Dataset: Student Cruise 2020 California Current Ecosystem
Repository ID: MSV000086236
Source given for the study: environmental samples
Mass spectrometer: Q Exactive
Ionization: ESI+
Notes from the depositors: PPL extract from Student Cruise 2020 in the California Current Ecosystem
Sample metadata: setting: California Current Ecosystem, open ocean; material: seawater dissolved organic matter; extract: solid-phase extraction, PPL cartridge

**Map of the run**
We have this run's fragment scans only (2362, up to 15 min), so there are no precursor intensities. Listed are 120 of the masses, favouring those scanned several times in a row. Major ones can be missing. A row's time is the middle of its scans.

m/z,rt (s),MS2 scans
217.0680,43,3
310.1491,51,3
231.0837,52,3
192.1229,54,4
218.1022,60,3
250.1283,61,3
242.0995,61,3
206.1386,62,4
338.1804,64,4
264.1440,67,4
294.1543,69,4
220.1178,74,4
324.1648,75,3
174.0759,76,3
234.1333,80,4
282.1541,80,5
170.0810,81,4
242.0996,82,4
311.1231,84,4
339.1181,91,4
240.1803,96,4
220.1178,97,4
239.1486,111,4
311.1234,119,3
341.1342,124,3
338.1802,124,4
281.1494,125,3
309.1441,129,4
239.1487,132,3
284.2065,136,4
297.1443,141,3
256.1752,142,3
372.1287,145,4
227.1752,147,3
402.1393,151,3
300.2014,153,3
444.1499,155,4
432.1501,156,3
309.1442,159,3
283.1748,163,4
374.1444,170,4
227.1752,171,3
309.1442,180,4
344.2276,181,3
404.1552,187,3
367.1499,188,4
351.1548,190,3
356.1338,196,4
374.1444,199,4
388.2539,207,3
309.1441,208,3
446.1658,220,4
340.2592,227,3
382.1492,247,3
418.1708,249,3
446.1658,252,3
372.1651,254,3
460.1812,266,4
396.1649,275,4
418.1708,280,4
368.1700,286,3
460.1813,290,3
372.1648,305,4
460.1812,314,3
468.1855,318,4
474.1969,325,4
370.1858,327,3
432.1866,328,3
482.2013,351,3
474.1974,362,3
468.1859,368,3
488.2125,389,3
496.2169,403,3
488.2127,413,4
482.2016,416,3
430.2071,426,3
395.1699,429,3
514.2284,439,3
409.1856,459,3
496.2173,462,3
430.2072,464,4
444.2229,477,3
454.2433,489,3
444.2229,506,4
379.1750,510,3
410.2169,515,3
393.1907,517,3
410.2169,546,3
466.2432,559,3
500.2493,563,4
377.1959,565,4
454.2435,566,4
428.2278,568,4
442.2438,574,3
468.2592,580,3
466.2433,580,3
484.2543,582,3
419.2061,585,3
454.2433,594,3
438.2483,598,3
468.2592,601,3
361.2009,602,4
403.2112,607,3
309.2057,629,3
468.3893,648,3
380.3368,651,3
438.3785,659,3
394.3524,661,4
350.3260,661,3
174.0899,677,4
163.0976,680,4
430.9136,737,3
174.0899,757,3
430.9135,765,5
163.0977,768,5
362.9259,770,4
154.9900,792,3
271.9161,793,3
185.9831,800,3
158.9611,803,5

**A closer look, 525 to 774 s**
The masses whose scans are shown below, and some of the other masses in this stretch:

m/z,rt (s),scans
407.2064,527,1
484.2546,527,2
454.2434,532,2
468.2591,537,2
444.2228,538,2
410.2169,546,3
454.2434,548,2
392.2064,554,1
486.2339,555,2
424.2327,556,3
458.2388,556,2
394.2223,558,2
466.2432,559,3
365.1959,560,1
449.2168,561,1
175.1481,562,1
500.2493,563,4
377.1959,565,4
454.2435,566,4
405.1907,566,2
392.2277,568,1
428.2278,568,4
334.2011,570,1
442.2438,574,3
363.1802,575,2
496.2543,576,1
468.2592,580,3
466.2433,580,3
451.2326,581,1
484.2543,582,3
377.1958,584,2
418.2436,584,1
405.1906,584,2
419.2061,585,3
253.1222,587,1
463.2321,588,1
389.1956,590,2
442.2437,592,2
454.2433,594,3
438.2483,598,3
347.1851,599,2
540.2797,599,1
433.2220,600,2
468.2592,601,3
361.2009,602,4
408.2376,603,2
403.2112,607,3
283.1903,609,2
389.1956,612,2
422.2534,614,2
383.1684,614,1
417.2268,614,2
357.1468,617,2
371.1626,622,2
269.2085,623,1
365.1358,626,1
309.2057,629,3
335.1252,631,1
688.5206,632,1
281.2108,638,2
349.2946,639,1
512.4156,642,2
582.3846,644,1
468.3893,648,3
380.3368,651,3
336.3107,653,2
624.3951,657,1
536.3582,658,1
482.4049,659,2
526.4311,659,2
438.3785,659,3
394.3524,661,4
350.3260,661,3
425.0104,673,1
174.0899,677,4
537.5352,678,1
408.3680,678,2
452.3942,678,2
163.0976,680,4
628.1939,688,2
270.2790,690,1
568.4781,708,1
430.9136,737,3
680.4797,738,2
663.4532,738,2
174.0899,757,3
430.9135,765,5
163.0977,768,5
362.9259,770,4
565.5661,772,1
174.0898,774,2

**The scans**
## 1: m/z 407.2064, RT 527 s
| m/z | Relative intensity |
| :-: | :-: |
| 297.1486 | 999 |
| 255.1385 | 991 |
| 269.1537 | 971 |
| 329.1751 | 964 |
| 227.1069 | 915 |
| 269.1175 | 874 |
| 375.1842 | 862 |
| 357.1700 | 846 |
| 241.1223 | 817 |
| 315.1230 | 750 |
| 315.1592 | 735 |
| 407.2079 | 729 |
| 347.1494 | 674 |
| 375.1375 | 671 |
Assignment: Likely formula C22H30O7 ([M+H]+, ion C22H31O7+). Confidence 0.93.
Fragment ions: 227.1069: C15H15O2+ loss of C7H16O5; 241.1223: C16H17O2+ loss of C6H14O5; 255.1385: C17H19O2+ loss of C5H12O5; 269.1537: C18H21O2+ loss of C4H10O5; 297.1486: C19H21O3+; 315.1592: C19H23O4+ loss of C3H8O3; 329.1751: C20H25O4+ loss of C2H6O3; 347.1494: C19H23O6+ loss of C3H8O; 357.1700: C21H25O5+; 407.2079: C22H31O7+ (precursor)

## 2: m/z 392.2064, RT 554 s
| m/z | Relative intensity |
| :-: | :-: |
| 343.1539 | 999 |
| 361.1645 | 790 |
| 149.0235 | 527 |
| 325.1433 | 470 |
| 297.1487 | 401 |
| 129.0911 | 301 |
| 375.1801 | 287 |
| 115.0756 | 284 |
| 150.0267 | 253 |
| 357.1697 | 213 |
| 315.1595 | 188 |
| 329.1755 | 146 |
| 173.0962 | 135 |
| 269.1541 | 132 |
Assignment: Likely formula C21H26O6 ([M+NH4]+, ion C21H30NO6+). Confidence 0.97.
Fragment ions: 115.0756: C6H11O2+; 129.0911: C7H13O2+; 149.0235: C8H5O3+; 173.0962: C12H13O+; 269.1541: C18H21O2+ loss of C3H9NO4; 297.1487: C19H21O3+; 315.1595: C19H23O4+ loss of C2H7NO2; 325.1433: C20H21O4+; 329.1755: C20H25O4+ loss of CH5NO2; 343.1539: C20H23O5+; 357.1697: C21H25O5+ loss of H2O + NH3; 361.1645: C20H25O6+ loss of CH5N; 375.1801: C21H27O6+ loss of NH3

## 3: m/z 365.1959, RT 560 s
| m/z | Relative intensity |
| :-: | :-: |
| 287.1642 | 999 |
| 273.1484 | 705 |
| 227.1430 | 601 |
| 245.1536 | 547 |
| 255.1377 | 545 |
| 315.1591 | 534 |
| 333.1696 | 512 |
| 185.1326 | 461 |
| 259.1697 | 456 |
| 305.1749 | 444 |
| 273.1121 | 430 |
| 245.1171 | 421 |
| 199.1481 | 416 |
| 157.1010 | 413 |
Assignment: Likely formula C20H28O6 ([M+H]+, ion C20H29O6+). Confidence 0.86.
Fragment ions: 157.1010: C12H13+; 185.1326: C14H17+ loss of C6H12O6; 199.1481: C15H19+ loss of C5H10O6; 227.1430: C16H19O+ loss of C4H10O5; 245.1171: C15H17O3+ loss of C5H12O3; 245.1536: C16H21O2+ loss of C4H8O4; 255.1377: C17H19O2+; 259.1697: C17H23O2+ loss of C3H6O4; 273.1484: C17H21O3+ loss of C3H8O3; 287.1642: C18H23O3+ loss of C2H6O3; 305.1749: C18H25O4+ loss of C2H4O2; 315.1591: C19H23O4+; 333.1696: C19H25O5+ loss of CH4O

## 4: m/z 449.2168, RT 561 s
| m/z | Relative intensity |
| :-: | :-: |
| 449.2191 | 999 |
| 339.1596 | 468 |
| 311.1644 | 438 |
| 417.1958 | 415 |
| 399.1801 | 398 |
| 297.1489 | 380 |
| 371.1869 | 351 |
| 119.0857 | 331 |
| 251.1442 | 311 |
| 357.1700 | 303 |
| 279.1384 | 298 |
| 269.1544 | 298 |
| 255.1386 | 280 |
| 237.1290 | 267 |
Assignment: Composition C24H33O8+; not identified further. Confidence 1.00.
Fragment ions: 119.0857: C9H11+; 237.1290: C17H17O+; 251.1442: C18H19O+ loss of C6H14O7; 255.1386: C17H19O2+ loss of C7H14O6; 269.1544: C18H21O2+ loss of C6H12O6; 297.1489: C19H21O3+ loss of C5H12O5; 311.1644: C20H23O3+ loss of C4H10O5; 339.1596: C21H23O4+; 357.1700: C21H25O5+ loss of C3H8O3; 371.1869: C22H27O5+ loss of C2H6O3; 399.1801: C23H27O6+; 449.2191: C24H33O8+ (precursor)

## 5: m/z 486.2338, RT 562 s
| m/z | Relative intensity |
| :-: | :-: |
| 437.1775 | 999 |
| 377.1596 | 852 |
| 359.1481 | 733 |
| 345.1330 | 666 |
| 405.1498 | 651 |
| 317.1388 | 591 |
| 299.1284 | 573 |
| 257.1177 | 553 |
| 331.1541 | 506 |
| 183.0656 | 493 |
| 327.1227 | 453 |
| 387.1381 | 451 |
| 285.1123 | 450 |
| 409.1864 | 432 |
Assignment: Likely formula C23H32O10 ([M+NH4]+, ion C23H36NO10+).

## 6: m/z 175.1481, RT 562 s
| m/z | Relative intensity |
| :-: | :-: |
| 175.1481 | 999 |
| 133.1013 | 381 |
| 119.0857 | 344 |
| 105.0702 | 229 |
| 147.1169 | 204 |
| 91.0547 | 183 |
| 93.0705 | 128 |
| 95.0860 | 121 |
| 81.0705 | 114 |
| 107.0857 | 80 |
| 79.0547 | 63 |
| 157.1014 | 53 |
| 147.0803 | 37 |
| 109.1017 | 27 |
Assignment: Composition C13H19+; not identified further. May be an in-source fragment. Confidence 1.00.
Fragment ions: 79.0547: C6H7+ loss of C7H12; 81.0705: C6H9+ loss of C7H10; 91.0547: C7H7+ loss of C6H12; 93.0705: C7H9+ loss of C6H10; 95.0860: C7H11+ loss of C6H8; 105.0702: C8H9+ loss of C5H10; 107.0857: C8H11+ loss of C5H8; 109.1017: C8H13+ loss of C5H6; 119.0857: C9H11+ loss of C4H8; 133.1013: C10H13+ loss of C3H6; 147.1169: C11H15+ loss of C2H4; 175.1481: C13H19+ (precursor)

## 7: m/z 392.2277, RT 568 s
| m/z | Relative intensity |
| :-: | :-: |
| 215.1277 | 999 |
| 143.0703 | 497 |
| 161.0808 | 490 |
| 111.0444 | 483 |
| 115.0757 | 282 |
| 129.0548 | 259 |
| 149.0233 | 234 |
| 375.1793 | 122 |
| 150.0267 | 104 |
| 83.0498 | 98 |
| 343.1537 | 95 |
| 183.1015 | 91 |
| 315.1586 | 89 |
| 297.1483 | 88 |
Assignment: Likely formula C18H30O8 ([M+NH4]+, ion C18H34NO8+). Confidence 0.98.
Fragment ions: 83.0498: C5H7O+; 111.0444: C6H7O2+; 115.0757: C6H11O2+; 129.0548: C6H9O3+; 143.0703: C7H11O3+; 149.0233: C8H5O3+; 161.0808: C7H13O4+; 183.1015: C10H15O3+; 215.1277: C11H19O4+ loss of C7H15NO4

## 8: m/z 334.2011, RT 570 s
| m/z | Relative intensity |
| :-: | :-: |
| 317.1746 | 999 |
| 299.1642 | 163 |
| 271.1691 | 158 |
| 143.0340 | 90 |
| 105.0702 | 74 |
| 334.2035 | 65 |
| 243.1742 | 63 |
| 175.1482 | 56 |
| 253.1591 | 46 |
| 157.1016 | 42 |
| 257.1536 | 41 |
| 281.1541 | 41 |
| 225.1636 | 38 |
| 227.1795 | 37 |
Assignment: Likely formula C19H24O4 ([M+NH4]+, ion C19H28NO4+). Confidence 0.98.
Fragment ions: 105.0702: C8H9+; 143.0340: C6H7O4+ loss of C13H21N; 157.1016: C12H13+ loss of C7H15NO4; 175.1482: C13H19+ loss of C6H9NO4; 243.1742: C17H23O+ loss of C2H5NO3; 253.1591: C18H21O+; 257.1536: C17H21O2+ loss of C2H7NO2; 271.1691: C18H23O2+ loss of CH5NO2; 281.1541: C19H21O2+ loss of 2 H2O + NH3; 299.1642: C19H23O3+ loss of H2O + NH3; 317.1746: C19H25O4+ loss of NH3; 334.2035: C19H28NO4+ (precursor)

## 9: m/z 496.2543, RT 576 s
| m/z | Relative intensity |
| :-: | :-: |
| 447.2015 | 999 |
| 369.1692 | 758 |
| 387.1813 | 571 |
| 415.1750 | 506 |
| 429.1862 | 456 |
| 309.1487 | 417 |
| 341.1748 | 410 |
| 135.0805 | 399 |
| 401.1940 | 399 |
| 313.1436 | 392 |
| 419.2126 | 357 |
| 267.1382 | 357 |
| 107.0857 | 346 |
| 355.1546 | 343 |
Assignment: Composition C25H38NO9+; not identified further. Confidence 1.00.
Fragment ions: 107.0857: C8H11+; 135.0805: C9H11O+; 267.1382: C18H19O2+; 387.1813: C22H27O6+; 415.1750: C23H27O7+; 447.2015: C24H31O8+

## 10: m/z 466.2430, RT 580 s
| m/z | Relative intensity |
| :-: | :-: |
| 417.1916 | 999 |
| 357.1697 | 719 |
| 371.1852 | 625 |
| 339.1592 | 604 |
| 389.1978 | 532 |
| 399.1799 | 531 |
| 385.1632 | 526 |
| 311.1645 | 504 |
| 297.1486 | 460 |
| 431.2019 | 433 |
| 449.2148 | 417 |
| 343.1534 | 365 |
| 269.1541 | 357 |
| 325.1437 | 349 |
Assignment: Likely formula C24H32O8 ([M+NH4]+, ion C24H36NO8+). Confidence 0.98.
Fragment ions: 269.1541: C18H21O2+ loss of C6H15NO6; 339.1592: C21H23O4+; 357.1697: C21H25O5+; 371.1852: C22H27O5+; 389.1978: C22H29O6+ loss of C2H7NO2; 399.1799: C23H27O6+; 417.1916: C23H29O7+

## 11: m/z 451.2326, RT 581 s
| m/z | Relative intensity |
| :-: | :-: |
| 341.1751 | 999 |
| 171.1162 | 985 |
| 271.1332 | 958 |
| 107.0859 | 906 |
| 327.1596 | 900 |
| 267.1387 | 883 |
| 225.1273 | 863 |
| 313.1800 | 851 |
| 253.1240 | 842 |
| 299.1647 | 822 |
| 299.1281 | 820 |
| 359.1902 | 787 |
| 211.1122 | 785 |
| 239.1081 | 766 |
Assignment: Best ion formula, uncertain: C24H35O8+. Confidence 0.82.
Fragment ions: 107.0859: C8H11+; 211.1122: C15H15O+; 225.1273: C16H17O+; 239.1081: C16H15O2+; 271.1332: C17H19O3+ loss of C7H16O5; 299.1647: C19H23O3+ loss of C5H12O5; 313.1800: C20H25O3+ loss of C4H10O5; 341.1751: C21H25O4+

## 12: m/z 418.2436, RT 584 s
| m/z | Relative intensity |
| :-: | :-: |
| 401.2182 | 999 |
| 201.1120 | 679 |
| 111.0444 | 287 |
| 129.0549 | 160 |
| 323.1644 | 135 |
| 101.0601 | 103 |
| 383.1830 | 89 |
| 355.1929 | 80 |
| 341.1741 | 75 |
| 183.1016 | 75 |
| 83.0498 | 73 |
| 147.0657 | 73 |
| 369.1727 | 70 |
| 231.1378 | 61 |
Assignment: Composition C20H36NO8+; not identified further. Confidence 1.00.
Fragment ions: 83.0498: C5H7O+; 101.0601: C5H9O2+; 111.0444: C6H7O2+; 129.0549: C6H9O3+; 147.0657: C6H11O4+; 183.1016: C10H15O3+; 201.1120: C10H17O4+; 401.2182: C20H33O8+ loss of NH3

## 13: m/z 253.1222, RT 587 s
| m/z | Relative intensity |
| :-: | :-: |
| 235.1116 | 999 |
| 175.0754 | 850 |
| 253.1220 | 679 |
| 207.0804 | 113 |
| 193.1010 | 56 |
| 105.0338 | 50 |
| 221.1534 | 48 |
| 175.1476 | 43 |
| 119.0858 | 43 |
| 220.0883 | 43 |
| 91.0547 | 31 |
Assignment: Composition C17H17O2+; not identified further. Confidence 1.00.
Fragment ions: 105.0338: C7H5O+ loss of C10H12O; 119.0858: C9H11+ loss of C8H6O2; 175.0754: C11H11O2+ loss of C6H6; 193.1010: C15H13+ loss of C2H4O2; 207.0804: C15H11O+ loss of C2H6O; 235.1116: C17H15O+ loss of H2O; 253.1220: C17H17O2+ (precursor)

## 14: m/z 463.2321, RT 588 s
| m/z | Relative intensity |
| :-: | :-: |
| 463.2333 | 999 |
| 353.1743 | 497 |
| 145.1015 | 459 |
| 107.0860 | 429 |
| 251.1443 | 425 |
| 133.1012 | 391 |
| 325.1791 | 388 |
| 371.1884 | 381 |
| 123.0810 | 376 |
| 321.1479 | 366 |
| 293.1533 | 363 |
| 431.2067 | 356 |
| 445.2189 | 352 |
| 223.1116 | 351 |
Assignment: Composition C25H35O8+; not identified further. Confidence 0.94.
Fragment ions: 107.0860: C8H11+; 123.0810: C8H11O+; 133.1012: C10H13+; 145.1015: C11H13+; 223.1116: C16H15O+; 251.1443: C18H19O+; 431.2067: C24H31O7+ loss of CH4O; 463.2333: C25H35O8+ (precursor)

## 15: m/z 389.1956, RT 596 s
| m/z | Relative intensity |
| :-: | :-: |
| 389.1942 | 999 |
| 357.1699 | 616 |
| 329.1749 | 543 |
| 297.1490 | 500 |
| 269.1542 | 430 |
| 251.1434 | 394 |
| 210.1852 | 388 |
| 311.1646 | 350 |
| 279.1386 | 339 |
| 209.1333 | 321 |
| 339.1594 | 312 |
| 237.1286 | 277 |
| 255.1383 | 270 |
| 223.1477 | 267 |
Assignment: Mass differences fit CH4O to 357.1699, C2H4O2 to 329.1749, C6H12O6 to 209.1333. Formula candidates: C22H29O6+, score 0.78. Under C22H29O6+: assigned ions: 357.1699 C21H25O5+, 339.1594 C21H23O4+, 329.1749 C20H25O4+, 311.1646 C20H23O3+, 297.1490 C19H21O3+, 279.1386 C19H19O2+, 269.1542 C18H21O2+, 255.1383 C17H19O2+, 251.1434 C18H19O+, 237.1286 C17H17O+, 209.1333 C16H17+.

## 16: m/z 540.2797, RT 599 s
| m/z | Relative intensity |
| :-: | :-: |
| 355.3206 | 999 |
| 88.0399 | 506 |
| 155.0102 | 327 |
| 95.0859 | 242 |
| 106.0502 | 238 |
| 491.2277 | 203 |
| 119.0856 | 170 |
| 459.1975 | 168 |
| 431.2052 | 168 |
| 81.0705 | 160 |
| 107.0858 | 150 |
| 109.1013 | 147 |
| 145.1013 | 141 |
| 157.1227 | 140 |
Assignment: Fragments with one fitting formula: 157.1227 C9H17O2+, 145.1013 C11H13+, 119.0856 C9H11+, 109.1013 C8H13+, 107.0858 C8H11+, 106.0502 C3H8NO3+, 95.0859 C7H11+, 88.0399 C3H6NO2+, 81.0705 C6H9+.

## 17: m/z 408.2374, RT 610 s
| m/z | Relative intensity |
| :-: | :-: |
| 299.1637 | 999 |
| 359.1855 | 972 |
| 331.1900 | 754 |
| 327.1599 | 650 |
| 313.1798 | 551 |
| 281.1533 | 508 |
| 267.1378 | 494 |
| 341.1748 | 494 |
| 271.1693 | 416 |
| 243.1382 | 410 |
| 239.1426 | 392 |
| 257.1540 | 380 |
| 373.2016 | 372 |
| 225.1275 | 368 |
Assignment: Likely formula C22H30O6 ([M+NH4]+, ion C22H34NO6+). Confidence 0.98.
Fragment ions: 243.1382: C16H19O2+ loss of C6H15NO4; 257.1540: C17H21O2+ loss of C5H13NO4; 271.1693: C18H23O2+ loss of C4H11NO4; 313.1798: C20H25O3+; 327.1599: C20H23O4+; 341.1748: C21H25O4+; 359.1855: C21H27O5+; 373.2016: C22H29O5+ loss of H2O + NH3

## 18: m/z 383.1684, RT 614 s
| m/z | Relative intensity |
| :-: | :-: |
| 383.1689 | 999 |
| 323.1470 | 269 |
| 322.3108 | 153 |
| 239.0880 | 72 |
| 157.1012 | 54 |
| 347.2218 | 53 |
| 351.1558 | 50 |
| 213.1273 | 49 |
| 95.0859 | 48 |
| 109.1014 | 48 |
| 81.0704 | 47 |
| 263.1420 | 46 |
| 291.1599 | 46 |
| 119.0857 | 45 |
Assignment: Fragments with one fitting formula: 157.1012 C12H13+, 119.0857 C9H11+, 109.1014 C8H13+, 95.0859 C7H11+, 81.0704 C6H9+.

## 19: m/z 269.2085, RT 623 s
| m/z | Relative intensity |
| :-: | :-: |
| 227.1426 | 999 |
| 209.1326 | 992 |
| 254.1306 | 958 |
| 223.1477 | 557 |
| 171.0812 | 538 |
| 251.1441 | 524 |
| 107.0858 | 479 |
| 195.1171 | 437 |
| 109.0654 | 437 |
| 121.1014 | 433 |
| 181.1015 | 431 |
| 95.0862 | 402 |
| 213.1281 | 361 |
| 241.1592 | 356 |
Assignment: No confident match or formula.

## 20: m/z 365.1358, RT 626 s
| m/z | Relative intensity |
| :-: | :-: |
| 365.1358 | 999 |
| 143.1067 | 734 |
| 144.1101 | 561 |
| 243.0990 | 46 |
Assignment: Likely formula C20H22O5 ([M+Na]+, ion C20H22NaO5+). A better scan would help confirm this. Confidence 0.83.
Fragment ions: 143.1067: C8H15O2+; 243.0990: C13H16NaO3+ loss of C7H6O2; 365.1358: C20H22NaO5+ (precursor)

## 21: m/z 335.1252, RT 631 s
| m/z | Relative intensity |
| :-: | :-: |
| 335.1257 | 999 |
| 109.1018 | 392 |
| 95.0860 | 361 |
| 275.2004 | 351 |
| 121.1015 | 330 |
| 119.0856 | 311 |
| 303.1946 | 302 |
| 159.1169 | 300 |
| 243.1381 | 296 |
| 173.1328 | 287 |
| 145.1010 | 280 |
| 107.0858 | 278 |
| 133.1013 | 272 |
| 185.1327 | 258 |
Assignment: [M+Na]+ of C19H20O4; a weak lead is Benzyl butyl phthalate, CCCCOC(=O)c1ccccc1C(=O)OCc1ccccc1 or something close to it. This ion alone may not settle the call. Confidence 0.59.
Fragment ions: 95.0860: C7H11+; 107.0858: C8H11+; 109.1018: C8H13+; 119.0856: C9H11+; 121.1015: C9H13+; 133.1013: C10H13+; 145.1010: C11H13+ loss of C8H7NaO4; 159.1169: C12H15+ loss of C7H5NaO4; 173.1328: C13H17+ loss of C6H3NaO4; 185.1327: C14H17+ loss of C5H3NaO4; 243.1381: C16H19O2+ loss of C3HNaO2; 335.1257: C19H20NaO4+ (precursor)

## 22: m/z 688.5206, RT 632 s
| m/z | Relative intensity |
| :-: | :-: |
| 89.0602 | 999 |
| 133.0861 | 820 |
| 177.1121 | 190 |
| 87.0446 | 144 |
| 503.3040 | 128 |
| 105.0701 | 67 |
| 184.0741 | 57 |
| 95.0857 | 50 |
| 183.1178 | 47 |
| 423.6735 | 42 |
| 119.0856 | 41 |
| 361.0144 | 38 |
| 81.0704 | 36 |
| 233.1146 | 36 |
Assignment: Likely formula C34H70O12 ([M+NH4]+, ion C34H74NO12+). Confidence 0.87.
Fragment ions: 87.0446: C4H7O2+; 89.0602: C4H9O2+; 95.0857: C7H11+; 105.0701: C8H9+; 119.0856: C9H11+; 133.0861: C6H13O3+; 177.1121: C8H17O4+; 183.1178: C14H15+
Ranked candidates for C34H70O12 [M+NH4]+: CCCCCCCCCCCCOCCOCCOCCOCCOCCOCCOCCOCCOCCOCCOCCO: 0.36; CCCCCCCCCCC(C)OCCOCCOCCOCCOCCOCCOCCOCCOCCOCCOCCO (in silico): 0.04; other: 0.60

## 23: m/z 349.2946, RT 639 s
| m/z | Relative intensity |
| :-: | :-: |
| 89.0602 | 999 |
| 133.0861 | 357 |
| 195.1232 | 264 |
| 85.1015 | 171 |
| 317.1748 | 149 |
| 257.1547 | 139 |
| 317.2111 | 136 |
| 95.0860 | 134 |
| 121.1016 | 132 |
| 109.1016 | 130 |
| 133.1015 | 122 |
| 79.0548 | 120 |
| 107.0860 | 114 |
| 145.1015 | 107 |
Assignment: Best ion formula, uncertain: C19H41O5+. Confidence 0.57.
Fragment ions: 79.0548: C6H7+; 85.1015: C6H13+; 95.0860: C7H11+; 107.0860: C8H11+; 109.1016: C8H13+; 121.1016: C9H13+; 133.1015: C10H13+; 145.1015: C11H13+; 195.1232: C8H19O5+ loss of C11H22

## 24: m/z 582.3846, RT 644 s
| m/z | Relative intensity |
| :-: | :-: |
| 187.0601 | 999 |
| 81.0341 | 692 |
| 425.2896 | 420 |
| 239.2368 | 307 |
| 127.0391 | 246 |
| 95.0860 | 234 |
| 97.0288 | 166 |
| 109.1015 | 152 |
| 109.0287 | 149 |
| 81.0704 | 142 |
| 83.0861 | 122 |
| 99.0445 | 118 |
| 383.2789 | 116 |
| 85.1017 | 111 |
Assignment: [M+NH4]+ of C28H52O11; a weak lead is CCCCCCCCCCCCCCCC(=O)OC1C(O)C(COC(C)=O)OC(OCC(O)C(O)CO)C1O or something close to it. Confidence 0.51. Likely class: Saccharolipids.
Fragment ions: 81.0341: C5H5O+; 81.0704: C6H9+; 83.0861: C6H11+; 85.1017: C6H13+; 95.0860: C7H11+; 97.0288: C5H5O2+; 99.0445: C5H7O2+; 109.0287: C6H5O2+; 109.1015: C8H13+; 127.0391: C6H7O3+; 187.0601: C8H11O5+; 239.2368: C16H31O+

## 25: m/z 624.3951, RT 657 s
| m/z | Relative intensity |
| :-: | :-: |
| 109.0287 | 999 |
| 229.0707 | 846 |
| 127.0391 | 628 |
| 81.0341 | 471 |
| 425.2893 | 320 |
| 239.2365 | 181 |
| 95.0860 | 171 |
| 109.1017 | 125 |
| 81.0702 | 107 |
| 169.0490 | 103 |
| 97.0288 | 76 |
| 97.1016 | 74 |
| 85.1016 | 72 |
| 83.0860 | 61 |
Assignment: [M+NH4]+ of C30H54O12; a weak lead is CCCCCCCCCCCCCCCC(=O)OC1C(O)C(COC(C)=O)OC(OCC(O)C(O)CO)C1OC(C)=O or something close to it. Confidence 0.52.
Fragment ions: 81.0341: C5H5O+; 81.0702: C6H9+; 83.0860: C6H11+; 85.1016: C6H13+; 95.0860: C7H11+; 97.0288: C5H5O2+; 97.1016: C7H13+; 109.0287: C6H5O2+; 109.1017: C8H13+; 127.0391: C6H7O3+; 229.0707: C10H13O6+
Ranked candidates for C30H54O12 [M+NH4]+: CCCCCCCCCCCCCCCC(=O)OC1C(O)C(COC(C)=O)OC(OCC(O)C(O)CO)C1OC(C)=O: 0.09; CCCCCCCCCCCCCCCC(=O)OC1C(OC(C)=O)C(CO)OC(OCC(O)C(O)CO)C1OC(C)=O (in silico): 0.03; other: 0.88

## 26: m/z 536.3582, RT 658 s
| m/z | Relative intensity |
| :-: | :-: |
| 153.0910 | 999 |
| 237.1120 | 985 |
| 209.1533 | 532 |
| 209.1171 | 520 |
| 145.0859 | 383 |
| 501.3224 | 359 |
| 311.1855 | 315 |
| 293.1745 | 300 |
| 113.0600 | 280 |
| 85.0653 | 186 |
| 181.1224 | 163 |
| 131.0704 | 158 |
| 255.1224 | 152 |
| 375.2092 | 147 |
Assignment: Likely formula C30H46O7 ([M+NH4]+, ion C30H50NO7+). Confidence 0.84.
Fragment ions: 85.0653: C5H9O+; 113.0600: C6H9O2+; 131.0704: C6H11O3+; 145.0859: C7H13O3+; 153.0910: C9H13O2+; 181.1224: C11H17O2+; 209.1171: C12H17O3+; 209.1533: C13H21O2+; 237.1120: C13H17O4+; 293.1745: C17H25O4+; 311.1855: C17H27O5+; 501.3224: C30H45O6+ loss of H2O + NH3

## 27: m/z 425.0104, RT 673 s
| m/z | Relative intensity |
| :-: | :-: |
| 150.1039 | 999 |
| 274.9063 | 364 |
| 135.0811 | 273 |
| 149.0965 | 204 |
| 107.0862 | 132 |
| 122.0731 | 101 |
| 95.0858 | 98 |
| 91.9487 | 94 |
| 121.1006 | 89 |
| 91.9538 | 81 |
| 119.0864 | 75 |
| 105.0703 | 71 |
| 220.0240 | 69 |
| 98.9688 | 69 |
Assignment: Fragments with one fitting formula: 149.0965 C10H13O+, 135.0811 C9H11O+, 119.0864 C9H11+, 107.0862 C8H11+, 105.0703 C8H9+, 95.0858 C7H11+.

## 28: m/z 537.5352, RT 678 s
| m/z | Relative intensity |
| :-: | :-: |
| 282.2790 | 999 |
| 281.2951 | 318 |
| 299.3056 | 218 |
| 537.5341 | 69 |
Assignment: [M+H]+ of C34H68N2O2; probably N-[2-(hexadecanoylamino)ethyl]hexadecanamide, CCCCCCCCCCCCCCCC(=O)NCCNC(=O)CCCCCCCCCCCCCCC or a near isomer. Confidence 0.73.
Fragment ions: 281.2951: C18H37N2+; 282.2790: C18H36NO+; 299.3056: C18H39N2O+; 537.5341: C34H69N2O2+ (precursor)

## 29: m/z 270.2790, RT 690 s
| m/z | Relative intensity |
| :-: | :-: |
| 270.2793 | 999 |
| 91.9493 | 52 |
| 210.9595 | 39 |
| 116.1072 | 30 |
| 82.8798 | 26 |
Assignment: Best ion formula, uncertain: C17H36NO+.

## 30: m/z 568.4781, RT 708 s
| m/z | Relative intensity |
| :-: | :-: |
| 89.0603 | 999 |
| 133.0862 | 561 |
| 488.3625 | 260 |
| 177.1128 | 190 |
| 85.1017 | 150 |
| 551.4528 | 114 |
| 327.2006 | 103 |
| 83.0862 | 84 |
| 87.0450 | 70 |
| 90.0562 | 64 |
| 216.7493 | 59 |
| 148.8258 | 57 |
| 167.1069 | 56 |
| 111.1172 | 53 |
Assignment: [M+NH4]+ of C30H62O8; a weak lead is CCCCCCCCCCCCCCCCOCCOCCOCCOCCOCCOCCOCCO or something close to it. Confidence 0.67. Likely class: Organooxygen compounds.
Fragment ions: 83.0862: C6H11+; 85.1017: C6H13+; 87.0450: C4H7O2+; 111.1172: C8H15+; 167.1069: C10H15O2+; 551.4528: C30H63O8+ loss of NH3

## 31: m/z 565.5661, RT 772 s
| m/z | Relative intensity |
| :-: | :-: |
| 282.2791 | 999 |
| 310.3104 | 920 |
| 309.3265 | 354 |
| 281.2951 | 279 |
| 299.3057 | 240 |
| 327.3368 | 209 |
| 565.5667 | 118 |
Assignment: [M+H]+ of C36H72N2O2; probably N-[2-(hexadecanoylamino)ethyl]octadecanamide, CCCCCCCCCCCCCCCCCC(=O)NCCNC(=O)CCCCCCCCCCCCCCC or a near isomer. Confidence 0.73.
Fragment ions: 281.2951: C18H37N2+; 282.2791: C18H36NO+; 299.3057: C18H39N2O+; 309.3265: C20H41N2+; 310.3104: C20H40NO+; 327.3368: C20H43N2O+; 565.5667: C36H73N2O2+ (precursor)

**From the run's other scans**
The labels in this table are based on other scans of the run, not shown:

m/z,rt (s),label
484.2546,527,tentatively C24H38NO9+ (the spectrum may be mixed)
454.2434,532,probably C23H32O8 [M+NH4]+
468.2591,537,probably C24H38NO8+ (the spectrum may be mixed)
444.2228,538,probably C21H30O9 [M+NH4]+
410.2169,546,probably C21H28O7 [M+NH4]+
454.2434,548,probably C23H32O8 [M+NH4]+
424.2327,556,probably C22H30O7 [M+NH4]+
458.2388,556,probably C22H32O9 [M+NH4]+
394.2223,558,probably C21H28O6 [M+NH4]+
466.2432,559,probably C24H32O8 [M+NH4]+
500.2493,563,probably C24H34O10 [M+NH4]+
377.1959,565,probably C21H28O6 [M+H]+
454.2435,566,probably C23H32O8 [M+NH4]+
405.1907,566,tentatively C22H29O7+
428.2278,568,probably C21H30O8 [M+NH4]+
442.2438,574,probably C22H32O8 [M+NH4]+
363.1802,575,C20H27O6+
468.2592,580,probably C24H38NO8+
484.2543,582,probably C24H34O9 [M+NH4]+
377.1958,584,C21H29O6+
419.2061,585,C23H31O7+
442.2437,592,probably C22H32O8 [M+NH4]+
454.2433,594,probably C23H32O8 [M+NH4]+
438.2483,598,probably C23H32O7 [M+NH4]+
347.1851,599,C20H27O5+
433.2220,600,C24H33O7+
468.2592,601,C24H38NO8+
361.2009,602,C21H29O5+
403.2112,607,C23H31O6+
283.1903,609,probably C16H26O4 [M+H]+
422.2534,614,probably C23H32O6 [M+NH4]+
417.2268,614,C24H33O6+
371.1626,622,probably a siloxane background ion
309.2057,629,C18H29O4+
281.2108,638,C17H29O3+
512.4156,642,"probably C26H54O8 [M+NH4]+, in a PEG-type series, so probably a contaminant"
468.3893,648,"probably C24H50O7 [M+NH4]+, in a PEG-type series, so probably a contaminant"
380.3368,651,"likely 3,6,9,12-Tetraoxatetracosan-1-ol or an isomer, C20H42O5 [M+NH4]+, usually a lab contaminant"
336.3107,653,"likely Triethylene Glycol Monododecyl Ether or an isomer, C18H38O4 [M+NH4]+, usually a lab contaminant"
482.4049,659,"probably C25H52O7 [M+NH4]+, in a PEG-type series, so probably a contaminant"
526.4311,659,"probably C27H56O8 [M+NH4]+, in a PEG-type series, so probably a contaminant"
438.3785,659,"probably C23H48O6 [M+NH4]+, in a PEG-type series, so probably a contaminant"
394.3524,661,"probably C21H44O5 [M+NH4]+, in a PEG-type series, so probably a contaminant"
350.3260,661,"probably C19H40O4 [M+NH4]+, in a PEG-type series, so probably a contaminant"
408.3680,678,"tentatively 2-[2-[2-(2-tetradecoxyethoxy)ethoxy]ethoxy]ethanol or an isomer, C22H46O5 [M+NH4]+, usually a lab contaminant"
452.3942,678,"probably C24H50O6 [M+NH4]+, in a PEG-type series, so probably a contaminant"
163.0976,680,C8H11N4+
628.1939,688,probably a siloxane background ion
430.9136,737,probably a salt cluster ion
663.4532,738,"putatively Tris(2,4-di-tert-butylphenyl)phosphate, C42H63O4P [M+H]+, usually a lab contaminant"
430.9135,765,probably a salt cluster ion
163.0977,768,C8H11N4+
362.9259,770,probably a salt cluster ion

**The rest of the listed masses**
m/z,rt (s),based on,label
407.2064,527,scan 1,probably C22H30O7 [M+H]+
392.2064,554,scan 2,probably C21H26O6 [M+NH4]+
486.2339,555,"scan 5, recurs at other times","probably C23H32O10 [M+NH4]+ (perhaps background, or a peak's tail)"
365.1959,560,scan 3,probably C20H28O6 [M+H]+
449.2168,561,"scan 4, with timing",probably [M+H]+ of the molecule that gives 466.2432 (C24H32O8)
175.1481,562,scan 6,C13H19+
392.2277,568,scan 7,probably C18H30O8 [M+NH4]+
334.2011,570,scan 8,probably C19H24O4 [M+NH4]+
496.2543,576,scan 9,C25H38NO9+
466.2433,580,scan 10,probably C24H32O8 [M+NH4]+
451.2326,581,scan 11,tentatively C24H35O8+
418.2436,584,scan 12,C20H36NO8+
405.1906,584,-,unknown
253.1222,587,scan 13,C17H17O2+
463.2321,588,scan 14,C25H35O8+
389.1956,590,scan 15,unknown
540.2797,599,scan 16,unknown
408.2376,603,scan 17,probably C22H30O6 [M+NH4]+
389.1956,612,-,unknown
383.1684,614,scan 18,unknown
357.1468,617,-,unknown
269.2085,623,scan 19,unknown
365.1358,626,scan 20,probably C20H22O5 [M+Na]+
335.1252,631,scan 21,"tentatively Benzyl butyl phthalate or an isomer, C19H20O4 [M+Na]+, usually a lab contaminant"
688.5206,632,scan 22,"probably C34H70O12 [M+NH4]+, in a PEG-type series, so probably a contaminant"
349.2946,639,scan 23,tentatively C19H41O5+
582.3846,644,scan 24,"tentatively CCCCCCCCCCCCCCCC(=O)OC1C(O)C(COC(C)=O)OC(OCC(O)C(O)CO)C1O or an isomer, C28H52O11 [M+NH4]+"
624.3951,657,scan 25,"tentatively CCCCCCCCCCCCCCCC(=O)OC1C(O)C(COC(C)=O)OC(OCC(O)C(O)CO)C1OC(C)=O or an isomer, C30H54O12 [M+NH4]+"
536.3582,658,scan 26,probably C30H46O7 [M+NH4]+
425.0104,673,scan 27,unknown
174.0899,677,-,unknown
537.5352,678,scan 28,"likely N-[2-(hexadecanoylamino)ethyl]hexadecanamide or an isomer, C34H68N2O2 [M+H]+, usually a lab contaminant"
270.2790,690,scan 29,tentatively C17H36NO+
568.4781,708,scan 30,"tentatively CCCCCCCCCCCCCCCCOCCOCCOCCOCCOCCOCCOCCO or an isomer, C30H62O8 [M+NH4]+, usually a lab contaminant"
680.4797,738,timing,"probably [M+NH4]+ of the molecule that gives 663.4532 (putatively Tris(2,4-di-tert-butylphenyl)phosphate), usually a lab contaminant"
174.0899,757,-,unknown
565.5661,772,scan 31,"likely N-[2-(hexadecanoylamino)ethyl]octadecanamide or an isomer, C36H72N2O2 [M+H]+, usually a lab contaminant"
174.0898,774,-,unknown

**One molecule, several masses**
- At 559 s, 2 masses probably come from one molecule, C24H32O8: 466.2432 [M+NH4]+ and 449.2168 [M+H]+.
- At 738 s, 2 masses probably come from one molecule, putatively Tris(2,4-di-tert-butylphenyl)phosphate (C42H63O4P), usually a lab contaminant: 663.4532 [M+H]+ and 680.4797 [M+NH4]+.